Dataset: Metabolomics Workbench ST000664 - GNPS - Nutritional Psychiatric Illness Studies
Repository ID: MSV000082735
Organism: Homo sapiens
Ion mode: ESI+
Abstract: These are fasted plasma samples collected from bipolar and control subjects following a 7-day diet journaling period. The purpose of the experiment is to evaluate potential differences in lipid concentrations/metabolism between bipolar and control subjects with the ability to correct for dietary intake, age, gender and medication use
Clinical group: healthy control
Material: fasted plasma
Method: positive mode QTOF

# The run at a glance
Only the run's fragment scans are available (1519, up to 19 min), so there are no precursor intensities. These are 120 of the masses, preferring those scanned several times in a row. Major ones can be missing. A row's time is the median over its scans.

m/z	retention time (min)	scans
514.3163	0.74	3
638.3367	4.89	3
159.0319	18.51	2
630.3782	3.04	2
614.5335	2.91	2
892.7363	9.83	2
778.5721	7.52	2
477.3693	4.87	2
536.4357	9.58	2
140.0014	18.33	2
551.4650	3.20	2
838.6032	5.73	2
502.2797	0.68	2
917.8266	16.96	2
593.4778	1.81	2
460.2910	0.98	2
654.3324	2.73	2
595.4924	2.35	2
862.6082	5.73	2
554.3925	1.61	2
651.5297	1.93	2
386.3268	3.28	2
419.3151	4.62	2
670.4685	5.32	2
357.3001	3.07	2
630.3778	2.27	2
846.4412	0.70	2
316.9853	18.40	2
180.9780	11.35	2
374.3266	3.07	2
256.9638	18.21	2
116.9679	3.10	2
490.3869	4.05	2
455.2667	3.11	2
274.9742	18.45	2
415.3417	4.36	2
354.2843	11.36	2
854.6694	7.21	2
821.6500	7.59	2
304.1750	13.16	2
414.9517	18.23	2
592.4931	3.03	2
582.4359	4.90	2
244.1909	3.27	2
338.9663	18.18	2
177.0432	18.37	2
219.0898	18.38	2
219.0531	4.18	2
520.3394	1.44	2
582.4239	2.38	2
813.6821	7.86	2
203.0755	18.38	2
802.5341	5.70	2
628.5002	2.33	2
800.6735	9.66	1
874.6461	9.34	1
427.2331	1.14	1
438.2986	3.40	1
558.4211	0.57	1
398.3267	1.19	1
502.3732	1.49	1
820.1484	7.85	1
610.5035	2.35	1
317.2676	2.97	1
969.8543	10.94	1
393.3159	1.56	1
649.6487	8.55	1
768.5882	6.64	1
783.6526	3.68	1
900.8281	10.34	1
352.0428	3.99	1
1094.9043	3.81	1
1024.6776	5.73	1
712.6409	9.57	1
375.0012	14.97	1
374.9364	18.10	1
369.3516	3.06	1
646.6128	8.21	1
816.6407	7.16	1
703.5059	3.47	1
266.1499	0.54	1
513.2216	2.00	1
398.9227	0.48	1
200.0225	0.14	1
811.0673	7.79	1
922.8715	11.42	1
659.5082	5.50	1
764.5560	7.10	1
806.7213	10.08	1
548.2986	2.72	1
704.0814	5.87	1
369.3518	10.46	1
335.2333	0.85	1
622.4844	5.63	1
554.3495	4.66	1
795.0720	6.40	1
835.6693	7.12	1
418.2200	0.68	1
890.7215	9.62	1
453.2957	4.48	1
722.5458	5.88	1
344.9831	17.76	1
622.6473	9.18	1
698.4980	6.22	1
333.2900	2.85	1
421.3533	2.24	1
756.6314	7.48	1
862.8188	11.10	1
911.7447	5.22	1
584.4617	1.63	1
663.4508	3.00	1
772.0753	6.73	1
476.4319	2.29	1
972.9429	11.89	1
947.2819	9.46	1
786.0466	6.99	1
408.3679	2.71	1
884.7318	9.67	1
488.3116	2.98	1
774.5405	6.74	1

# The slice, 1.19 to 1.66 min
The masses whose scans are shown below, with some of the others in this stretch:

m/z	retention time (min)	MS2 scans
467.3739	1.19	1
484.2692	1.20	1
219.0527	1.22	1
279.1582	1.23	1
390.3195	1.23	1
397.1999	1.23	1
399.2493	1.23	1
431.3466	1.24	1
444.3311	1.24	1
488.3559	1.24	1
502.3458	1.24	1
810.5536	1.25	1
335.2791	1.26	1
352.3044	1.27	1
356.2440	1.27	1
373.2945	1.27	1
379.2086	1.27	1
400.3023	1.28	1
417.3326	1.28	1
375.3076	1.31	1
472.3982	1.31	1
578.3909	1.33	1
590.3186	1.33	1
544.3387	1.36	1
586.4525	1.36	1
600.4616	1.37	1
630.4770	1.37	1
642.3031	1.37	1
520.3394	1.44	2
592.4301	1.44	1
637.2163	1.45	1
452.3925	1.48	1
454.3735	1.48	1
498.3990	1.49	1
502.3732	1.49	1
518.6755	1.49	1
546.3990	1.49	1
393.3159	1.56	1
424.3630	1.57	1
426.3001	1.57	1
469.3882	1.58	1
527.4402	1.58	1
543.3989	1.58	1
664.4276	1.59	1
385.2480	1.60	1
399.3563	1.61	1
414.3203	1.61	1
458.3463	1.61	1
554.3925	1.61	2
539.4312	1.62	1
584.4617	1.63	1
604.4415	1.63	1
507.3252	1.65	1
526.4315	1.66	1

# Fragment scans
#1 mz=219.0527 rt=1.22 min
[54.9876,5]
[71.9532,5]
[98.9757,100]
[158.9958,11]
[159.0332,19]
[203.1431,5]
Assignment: Likely metal adduct ion.

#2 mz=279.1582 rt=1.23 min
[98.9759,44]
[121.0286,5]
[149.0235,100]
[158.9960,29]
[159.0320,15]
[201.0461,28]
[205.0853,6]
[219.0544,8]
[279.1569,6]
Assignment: Likely calcium adduct ion: CaC10H27N2O4+.

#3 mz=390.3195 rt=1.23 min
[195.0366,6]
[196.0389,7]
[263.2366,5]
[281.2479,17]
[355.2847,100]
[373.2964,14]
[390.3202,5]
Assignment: Likely formula C21H40O5 ([M+NH4]+, ion C21H44NO5+).
Assigned peaks: m/z 263.2366 C18H31O+; m/z 281.2479 C18H33O2+; m/z 355.2847 C21H39O4+ (loss of H2O + NH3); m/z 373.2964 C21H41O5+ (loss of NH3); m/z 390.3202 C21H44NO5+ precursor

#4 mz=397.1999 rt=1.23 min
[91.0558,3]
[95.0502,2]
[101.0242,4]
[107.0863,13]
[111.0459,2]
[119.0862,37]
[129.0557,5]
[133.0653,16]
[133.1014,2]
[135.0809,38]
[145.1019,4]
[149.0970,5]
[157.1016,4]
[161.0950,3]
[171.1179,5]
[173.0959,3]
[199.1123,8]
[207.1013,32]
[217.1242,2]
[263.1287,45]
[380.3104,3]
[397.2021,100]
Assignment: Best ion formula, uncertain: C24H29O5+.
Ranked candidates for C24H30O6 [M+H-H2O]+: Dimethyldibenzylidene sorbitol, Cc1ccc(C2OC3COC(c4ccc(C)c(C)c4)OC3C(C(O)CO)O2)cc1C: 10%; Cc1cc(C)cc(C2OC3COC(c4cc(C)cc(C)c4)OC3C(C(O)CO)O2)c1: 3%; not listed: 87%
Assigned peaks: m/z 95.0502 C6H7O+; m/z 101.0242 C4H5O3+; m/z 107.0863 C8H11+; m/z 119.0862 C9H11+; m/z 129.0557 C6H9O3+; m/z 133.0653 C9H9O+; m/z 133.1014 C10H13+; m/z 135.0809 C9H11O+; m/z 145.1019 C11H13+; m/z 149.0970 C10H13O+; m/z 157.1016 C12H13+; m/z 171.1179 C13H15+; m/z 173.0959 C12H13O+; m/z 199.1123 C14H15O+; m/z 207.1013 C12H15O3+; m/z 217.1242 C14H17O2+; m/z 263.1287 C15H19O4+; m/z 397.2021 C24H29O5+ precursor

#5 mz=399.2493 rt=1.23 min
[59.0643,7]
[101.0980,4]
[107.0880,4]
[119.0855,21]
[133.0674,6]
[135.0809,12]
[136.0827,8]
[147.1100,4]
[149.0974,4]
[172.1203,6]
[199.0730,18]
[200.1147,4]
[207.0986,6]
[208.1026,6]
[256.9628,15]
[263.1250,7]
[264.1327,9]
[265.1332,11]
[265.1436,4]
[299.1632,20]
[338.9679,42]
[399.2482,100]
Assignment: Best ion formula, uncertain: C23H36NaO4+.

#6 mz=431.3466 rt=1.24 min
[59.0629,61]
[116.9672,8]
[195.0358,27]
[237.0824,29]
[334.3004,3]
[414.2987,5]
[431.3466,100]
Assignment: Composition C23H47N2O5+; not identified further. Another ion of the same compound would help confirm this. Much of the strong signal is not assigned to this ion.

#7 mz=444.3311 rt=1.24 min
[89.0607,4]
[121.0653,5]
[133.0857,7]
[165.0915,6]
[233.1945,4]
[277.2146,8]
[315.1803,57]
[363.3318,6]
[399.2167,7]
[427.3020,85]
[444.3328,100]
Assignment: Composition C24H46NO6+; not identified further. A better scan would help confirm this.

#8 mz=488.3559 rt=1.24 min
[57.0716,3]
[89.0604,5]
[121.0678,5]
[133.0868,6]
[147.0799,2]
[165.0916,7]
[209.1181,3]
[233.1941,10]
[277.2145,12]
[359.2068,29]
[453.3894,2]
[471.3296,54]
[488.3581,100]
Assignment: Likely CC(C)(C)CC(C)(C)c1ccc(OCCOCCOCCOCCOCCOCCO)cc1 (C26H46O7, [M+NH4]+). Class: Benzene and substituted derivatives.
Ranked candidates for C26H46O7 [M+NH4]+: CC(C)(C)CC(C)(C)c1ccc(OCCOCCOCCOCCOCCOCCO)cc1: 78%; not listed: 22%
Assigned peaks: m/z 147.0799 C10H11O+; m/z 165.0916 C10H13O2+; m/z 209.1181 C12H17O3+; m/z 359.2068 C18H31O7+; m/z 471.3296 C26H47O7+ (loss of NH3); m/z 488.3581 C26H50NO7+ precursor

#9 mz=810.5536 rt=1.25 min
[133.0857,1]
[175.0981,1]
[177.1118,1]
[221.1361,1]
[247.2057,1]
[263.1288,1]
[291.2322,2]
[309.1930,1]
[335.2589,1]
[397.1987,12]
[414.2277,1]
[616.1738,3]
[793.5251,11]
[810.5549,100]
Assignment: Best ion formula, uncertain: C41H80NO14+. A better scan would help confirm this.

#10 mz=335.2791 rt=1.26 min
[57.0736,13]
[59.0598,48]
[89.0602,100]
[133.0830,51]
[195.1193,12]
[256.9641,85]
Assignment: Likely formula C18H38O5 ([M+H]+, ion C18H39O5+).

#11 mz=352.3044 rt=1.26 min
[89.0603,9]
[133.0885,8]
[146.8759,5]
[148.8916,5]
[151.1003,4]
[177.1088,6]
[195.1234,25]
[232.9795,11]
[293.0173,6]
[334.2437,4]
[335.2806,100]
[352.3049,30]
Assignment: Elutes with scan 10, and together they fit one molecule, C18H38O5, as [M+H]+ there and [M+NH4]+ here. The ion is then C18H42NO5+.
Ranked candidates for C18H38O5 [M+NH4]+: 2-[2-[2-(2-decoxyethoxy)ethoxy]ethoxy]ethanol, CCCCCCCCCCOCCOCCOCCOCCO: 49%; 2-[2-[2-[2-(8-methylnonoxy)ethoxy]ethoxy]ethoxy]ethanol, CC(C)CCCCCCCOCCOCCOCCOCCO: 4%; not listed: 47%
Assigned peaks: m/z 195.1234 C8H19O5+; m/z 335.2806 C18H39O5+ (loss of NH3); m/z 352.3049 C18H42NO5+ precursor

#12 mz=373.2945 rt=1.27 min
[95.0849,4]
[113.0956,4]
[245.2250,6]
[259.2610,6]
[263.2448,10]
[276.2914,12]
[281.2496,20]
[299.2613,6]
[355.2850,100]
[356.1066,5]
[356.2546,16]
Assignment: Appears at about the same time as scan 3, and the two masses fit one molecule, C21H40O5, as [M+NH4]+ there and [M+H]+ here. A weak lead: MG 18:1;O, C21H40O5, [M+H]+.
Assigned peaks: m/z 95.0849 C7H11+; m/z 113.0956 C7H13O+; m/z 245.2250 C18H29+; m/z 281.2496 C18H33O2+ (loss of C3H8O3); m/z 299.2613 C18H35O3+ (loss of C3H6O2); m/z 355.2850 C21H39O4+ (loss of H2O)

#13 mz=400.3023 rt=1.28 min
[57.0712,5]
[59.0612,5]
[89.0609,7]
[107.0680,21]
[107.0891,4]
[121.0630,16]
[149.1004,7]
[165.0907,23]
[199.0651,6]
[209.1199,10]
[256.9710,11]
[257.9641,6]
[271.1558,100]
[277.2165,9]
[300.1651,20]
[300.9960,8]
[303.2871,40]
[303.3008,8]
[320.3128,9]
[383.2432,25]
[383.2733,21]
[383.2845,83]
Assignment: Best ion formula, uncertain: C22H42NO5+. A better scan would help confirm this.

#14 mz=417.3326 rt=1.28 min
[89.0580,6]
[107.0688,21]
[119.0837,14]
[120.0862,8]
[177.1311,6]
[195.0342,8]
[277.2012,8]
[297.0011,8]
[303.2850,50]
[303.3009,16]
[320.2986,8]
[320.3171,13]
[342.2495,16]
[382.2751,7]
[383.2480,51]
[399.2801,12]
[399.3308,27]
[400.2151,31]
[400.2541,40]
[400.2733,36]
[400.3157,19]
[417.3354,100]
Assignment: Composition C27H45O3+; not identified further. A better scan would help confirm this. Much of the strong signal is not assigned to this ion.

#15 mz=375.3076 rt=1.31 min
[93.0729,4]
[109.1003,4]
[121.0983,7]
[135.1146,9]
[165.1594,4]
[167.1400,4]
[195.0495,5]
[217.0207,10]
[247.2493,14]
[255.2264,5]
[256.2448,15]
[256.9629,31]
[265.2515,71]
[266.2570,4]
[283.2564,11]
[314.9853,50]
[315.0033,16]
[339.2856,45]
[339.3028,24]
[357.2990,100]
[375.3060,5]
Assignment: A weak lead: MG 18:0;O, C21H42O5, [M+H]+.

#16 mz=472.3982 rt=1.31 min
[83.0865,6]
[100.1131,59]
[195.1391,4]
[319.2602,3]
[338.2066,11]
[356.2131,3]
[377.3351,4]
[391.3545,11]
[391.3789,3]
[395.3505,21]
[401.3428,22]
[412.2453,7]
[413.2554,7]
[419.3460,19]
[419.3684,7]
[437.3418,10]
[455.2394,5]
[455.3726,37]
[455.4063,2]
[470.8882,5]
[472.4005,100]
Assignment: Ranked ion formulas (unconfirmed): C27H54NO5+ 0.86. Assuming C27H54NO5+: peaks explained: 455.3726 C27H51O5+, 401.3428 C27H45O2+, 395.3505 C25H47O3+, 195.1391 C12H19O2+, 83.0865 C6H11+. Mass differences fit NH3 to 455.3726.

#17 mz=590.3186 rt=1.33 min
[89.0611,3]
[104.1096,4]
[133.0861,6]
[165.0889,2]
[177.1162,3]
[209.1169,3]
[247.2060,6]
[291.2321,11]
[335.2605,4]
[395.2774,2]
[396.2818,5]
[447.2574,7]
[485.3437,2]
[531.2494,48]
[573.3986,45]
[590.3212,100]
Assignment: Probably LPC 22:6, C30H50NO7P, as [M+Na]+.
Assigned peaks: m/z 165.0889 C8H14NaO2+; m/z 247.2060 C17H27O+; m/z 335.2605 C21H35O3+; m/z 447.2574 C29H35O4+; m/z 531.2494 C27H41NaO7P+ (loss of C3H9N); m/z 590.3212 C30H50NNaO7P+ precursor

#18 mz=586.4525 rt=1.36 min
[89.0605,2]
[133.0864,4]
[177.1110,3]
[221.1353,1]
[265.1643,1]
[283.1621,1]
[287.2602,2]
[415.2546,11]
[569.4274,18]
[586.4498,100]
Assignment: Tentatively CCCCCCCCCCCOCCOCCOCCOCCOCCOCCOCCOCCOCCO or a related isomer (C29H60O10, [M+NH4]+). Class: Organooxygen compounds.
Ranked candidates for C29H60O10 [M+NH4]+: CCCCCCCCCCCOCCOCCOCCOCCOCCOCCOCCOCCOCCO: 24%; CCCCCCCCCC(C)OCCOCCOCCOCCOCCOCCOCCOCCOCCO (in silico): 5%; not listed: 71%
Assigned peaks: m/z 89.0605 C4H9O2+; m/z 133.0864 C6H13O3+; m/z 265.1643 C12H25O6+; m/z 287.2602 C17H35O3+; m/z 415.2546 C18H39O10+; m/z 569.4274 C29H61O10+ (loss of NH3); m/z 586.4498 C29H64NO10+ precursor

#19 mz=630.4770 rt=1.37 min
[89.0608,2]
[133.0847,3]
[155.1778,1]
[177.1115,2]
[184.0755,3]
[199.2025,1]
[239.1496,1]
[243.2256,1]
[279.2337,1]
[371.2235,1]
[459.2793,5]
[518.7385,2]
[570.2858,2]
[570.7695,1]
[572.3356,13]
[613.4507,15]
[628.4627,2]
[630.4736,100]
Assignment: Mass differences fit NH3 to 613.4507. Small ions: 89.0608 C4H9O2+.

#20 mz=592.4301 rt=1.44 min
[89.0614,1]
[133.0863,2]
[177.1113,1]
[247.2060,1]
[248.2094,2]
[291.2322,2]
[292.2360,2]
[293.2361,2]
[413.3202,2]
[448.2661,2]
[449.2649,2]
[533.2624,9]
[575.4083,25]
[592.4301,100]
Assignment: Best ion formula, uncertain: C31H60NO9+. The selected precursor is its M+2 isotope peak.

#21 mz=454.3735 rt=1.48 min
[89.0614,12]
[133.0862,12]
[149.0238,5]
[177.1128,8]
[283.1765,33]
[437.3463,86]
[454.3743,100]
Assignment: Tentatively CCCCCCCCCCCOCCOCCOCCOCCOCCOCCO or a related isomer (C23H48O7, [M+NH4]+). Class: Organooxygen compounds.
Ranked candidates for C23H48O7 [M+NH4]+: CCCCCCCCCCCOCCOCCOCCOCCOCCOCCO: 39%; CCCCCCCCCC(C)OCCOCCOCCOCCOCCOCCO (in silico): 3%; not listed: 58%
Assigned peaks: m/z 133.0862 C6H13O3+; m/z 177.1128 C8H17O4+; m/z 283.1765 C12H27O7+; m/z 437.3463 C23H49O7+ (loss of NH3); m/z 454.3743 C23H52NO7+ precursor

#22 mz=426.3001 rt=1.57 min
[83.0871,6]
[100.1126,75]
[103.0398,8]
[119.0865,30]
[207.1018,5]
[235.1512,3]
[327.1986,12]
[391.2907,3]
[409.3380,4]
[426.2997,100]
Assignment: Best ion formula, uncertain: C27H40NO3+.
Assigned peaks: m/z 83.0871 C6H11+; m/z 100.1126 C6H14N+; m/z 103.0398 C4H7O3+; m/z 119.0865 C9H11+; m/z 207.1018 C12H15O3+; m/z 426.2997 C27H40NO3+ precursor

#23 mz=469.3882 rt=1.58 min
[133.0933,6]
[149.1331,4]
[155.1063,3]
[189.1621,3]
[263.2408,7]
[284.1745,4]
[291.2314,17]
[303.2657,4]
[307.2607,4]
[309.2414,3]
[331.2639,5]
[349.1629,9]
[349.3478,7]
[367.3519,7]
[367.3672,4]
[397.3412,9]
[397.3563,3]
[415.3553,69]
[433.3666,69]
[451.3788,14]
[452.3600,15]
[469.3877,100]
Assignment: Mass differences fit H2O to 451.3788, 2 H2O to 433.3666. Small ions: 149.1331 C11H17+.

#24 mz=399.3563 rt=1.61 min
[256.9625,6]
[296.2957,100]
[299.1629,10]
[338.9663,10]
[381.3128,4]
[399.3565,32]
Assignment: Likely pendecamaine, CCCCCCCCCCCCCCCC(=O)NCCC[N+](C)(C)CC(=O)[O-] or a close isomer (C23H46N2O3, [M+H]+). Class: Carboxylic acids and derivatives.
Assigned peaks: m/z 296.2957 C19H38NO+; m/z 399.3565 C23H47N2O3+ precursor

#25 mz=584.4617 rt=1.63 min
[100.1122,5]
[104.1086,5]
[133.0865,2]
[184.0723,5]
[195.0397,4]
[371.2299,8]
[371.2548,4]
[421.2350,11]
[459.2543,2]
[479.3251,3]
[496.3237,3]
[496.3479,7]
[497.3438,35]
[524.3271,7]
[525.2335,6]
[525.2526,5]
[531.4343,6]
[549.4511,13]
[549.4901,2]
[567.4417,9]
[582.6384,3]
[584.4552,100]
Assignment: Small ions: 104.1086 C5H14NO+, 100.1122 C6H14N+.

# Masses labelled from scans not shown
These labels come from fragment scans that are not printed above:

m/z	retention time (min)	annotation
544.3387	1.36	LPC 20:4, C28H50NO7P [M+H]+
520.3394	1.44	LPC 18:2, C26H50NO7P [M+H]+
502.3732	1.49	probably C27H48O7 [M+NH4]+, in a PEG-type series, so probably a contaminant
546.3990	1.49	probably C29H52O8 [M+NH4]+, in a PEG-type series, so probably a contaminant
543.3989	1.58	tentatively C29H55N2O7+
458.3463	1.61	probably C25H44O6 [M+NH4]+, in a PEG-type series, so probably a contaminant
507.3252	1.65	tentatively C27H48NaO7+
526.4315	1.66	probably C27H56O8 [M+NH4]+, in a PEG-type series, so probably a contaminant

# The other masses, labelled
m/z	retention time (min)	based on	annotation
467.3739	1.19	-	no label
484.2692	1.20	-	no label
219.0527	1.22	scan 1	probably a metal adduct ion
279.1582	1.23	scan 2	probably a calcium adduct ion
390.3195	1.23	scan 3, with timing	probably [M+NH4]+ of the molecule that gives 373.2945 (tentatively MG 18:1;O)
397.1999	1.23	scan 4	tentatively C24H29O5+
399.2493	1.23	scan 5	tentatively C23H36NaO4+
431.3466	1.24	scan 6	probably C23H47N2O5+ (the spectrum may be mixed)
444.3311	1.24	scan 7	probably C24H46NO6+
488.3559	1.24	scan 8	likely CC(C)(C)CC(C)(C)c1ccc(OCCOCCOCCOCCOCCOCCO)cc1, C26H46O7 [M+NH4]+, usually a lab contaminant
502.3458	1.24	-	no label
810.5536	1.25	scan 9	tentatively C41H80NO14+
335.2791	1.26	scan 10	probably C18H38O5 [M+H]+
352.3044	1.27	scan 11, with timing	probably [M+NH4]+ of the molecule that gives 335.2791 (C18H38O5)
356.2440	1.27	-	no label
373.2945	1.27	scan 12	tentatively MG 18:1;O, C21H40O5 [M+H]+
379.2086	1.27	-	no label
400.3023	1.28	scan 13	tentatively C22H42NO5+
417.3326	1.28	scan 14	probably C27H45O3+ (the spectrum may be mixed)
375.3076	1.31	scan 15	tentatively MG 18:0;O, C21H42O5 [M+H]+, usually a lab contaminant
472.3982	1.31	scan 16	no label
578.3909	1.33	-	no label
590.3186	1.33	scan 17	likely LPC 22:6, C30H50NO7P [M+Na]+
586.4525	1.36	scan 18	tentatively CCCCCCCCCCCOCCOCCOCCOCCOCCOCCOCCOCCOCCO or an isomer, C29H60O10 [M+NH4]+, usually a lab contaminant
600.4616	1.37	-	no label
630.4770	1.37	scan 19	no label
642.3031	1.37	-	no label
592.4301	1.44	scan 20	perhaps an isotope peak of C31H60NO9+
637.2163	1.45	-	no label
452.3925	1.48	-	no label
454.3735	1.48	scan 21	tentatively CCCCCCCCCCCOCCOCCOCCOCCOCCOCCO or an isomer, C23H48O7 [M+NH4]+, usually a lab contaminant
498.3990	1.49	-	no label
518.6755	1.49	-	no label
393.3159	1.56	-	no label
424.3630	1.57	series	probably a PEG-type polymer or detergent, one of a series with steps of C2H4O
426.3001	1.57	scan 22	tentatively C27H40NO3+
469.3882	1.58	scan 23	no label
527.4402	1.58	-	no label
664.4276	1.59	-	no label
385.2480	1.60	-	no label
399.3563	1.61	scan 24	likely pendecamaine or an isomer, C23H46N2O3 [M+H]+, usually a lab contaminant
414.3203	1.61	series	probably a PEG-type polymer or detergent, one of a series with steps of C2H4O
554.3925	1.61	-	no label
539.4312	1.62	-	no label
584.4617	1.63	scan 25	no label
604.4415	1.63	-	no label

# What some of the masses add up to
- At 1.26 min, 2 masses probably come from one molecule, C18H38O5: 335.2791 [M+H]+ and 352.3044 [M+NH4]+.
- At 1.27 min, 2 masses probably come from one molecule, tentatively MG 18:1;O (C21H40O5): 373.2945 [M+H]+ and 390.3195 [M+NH4]+.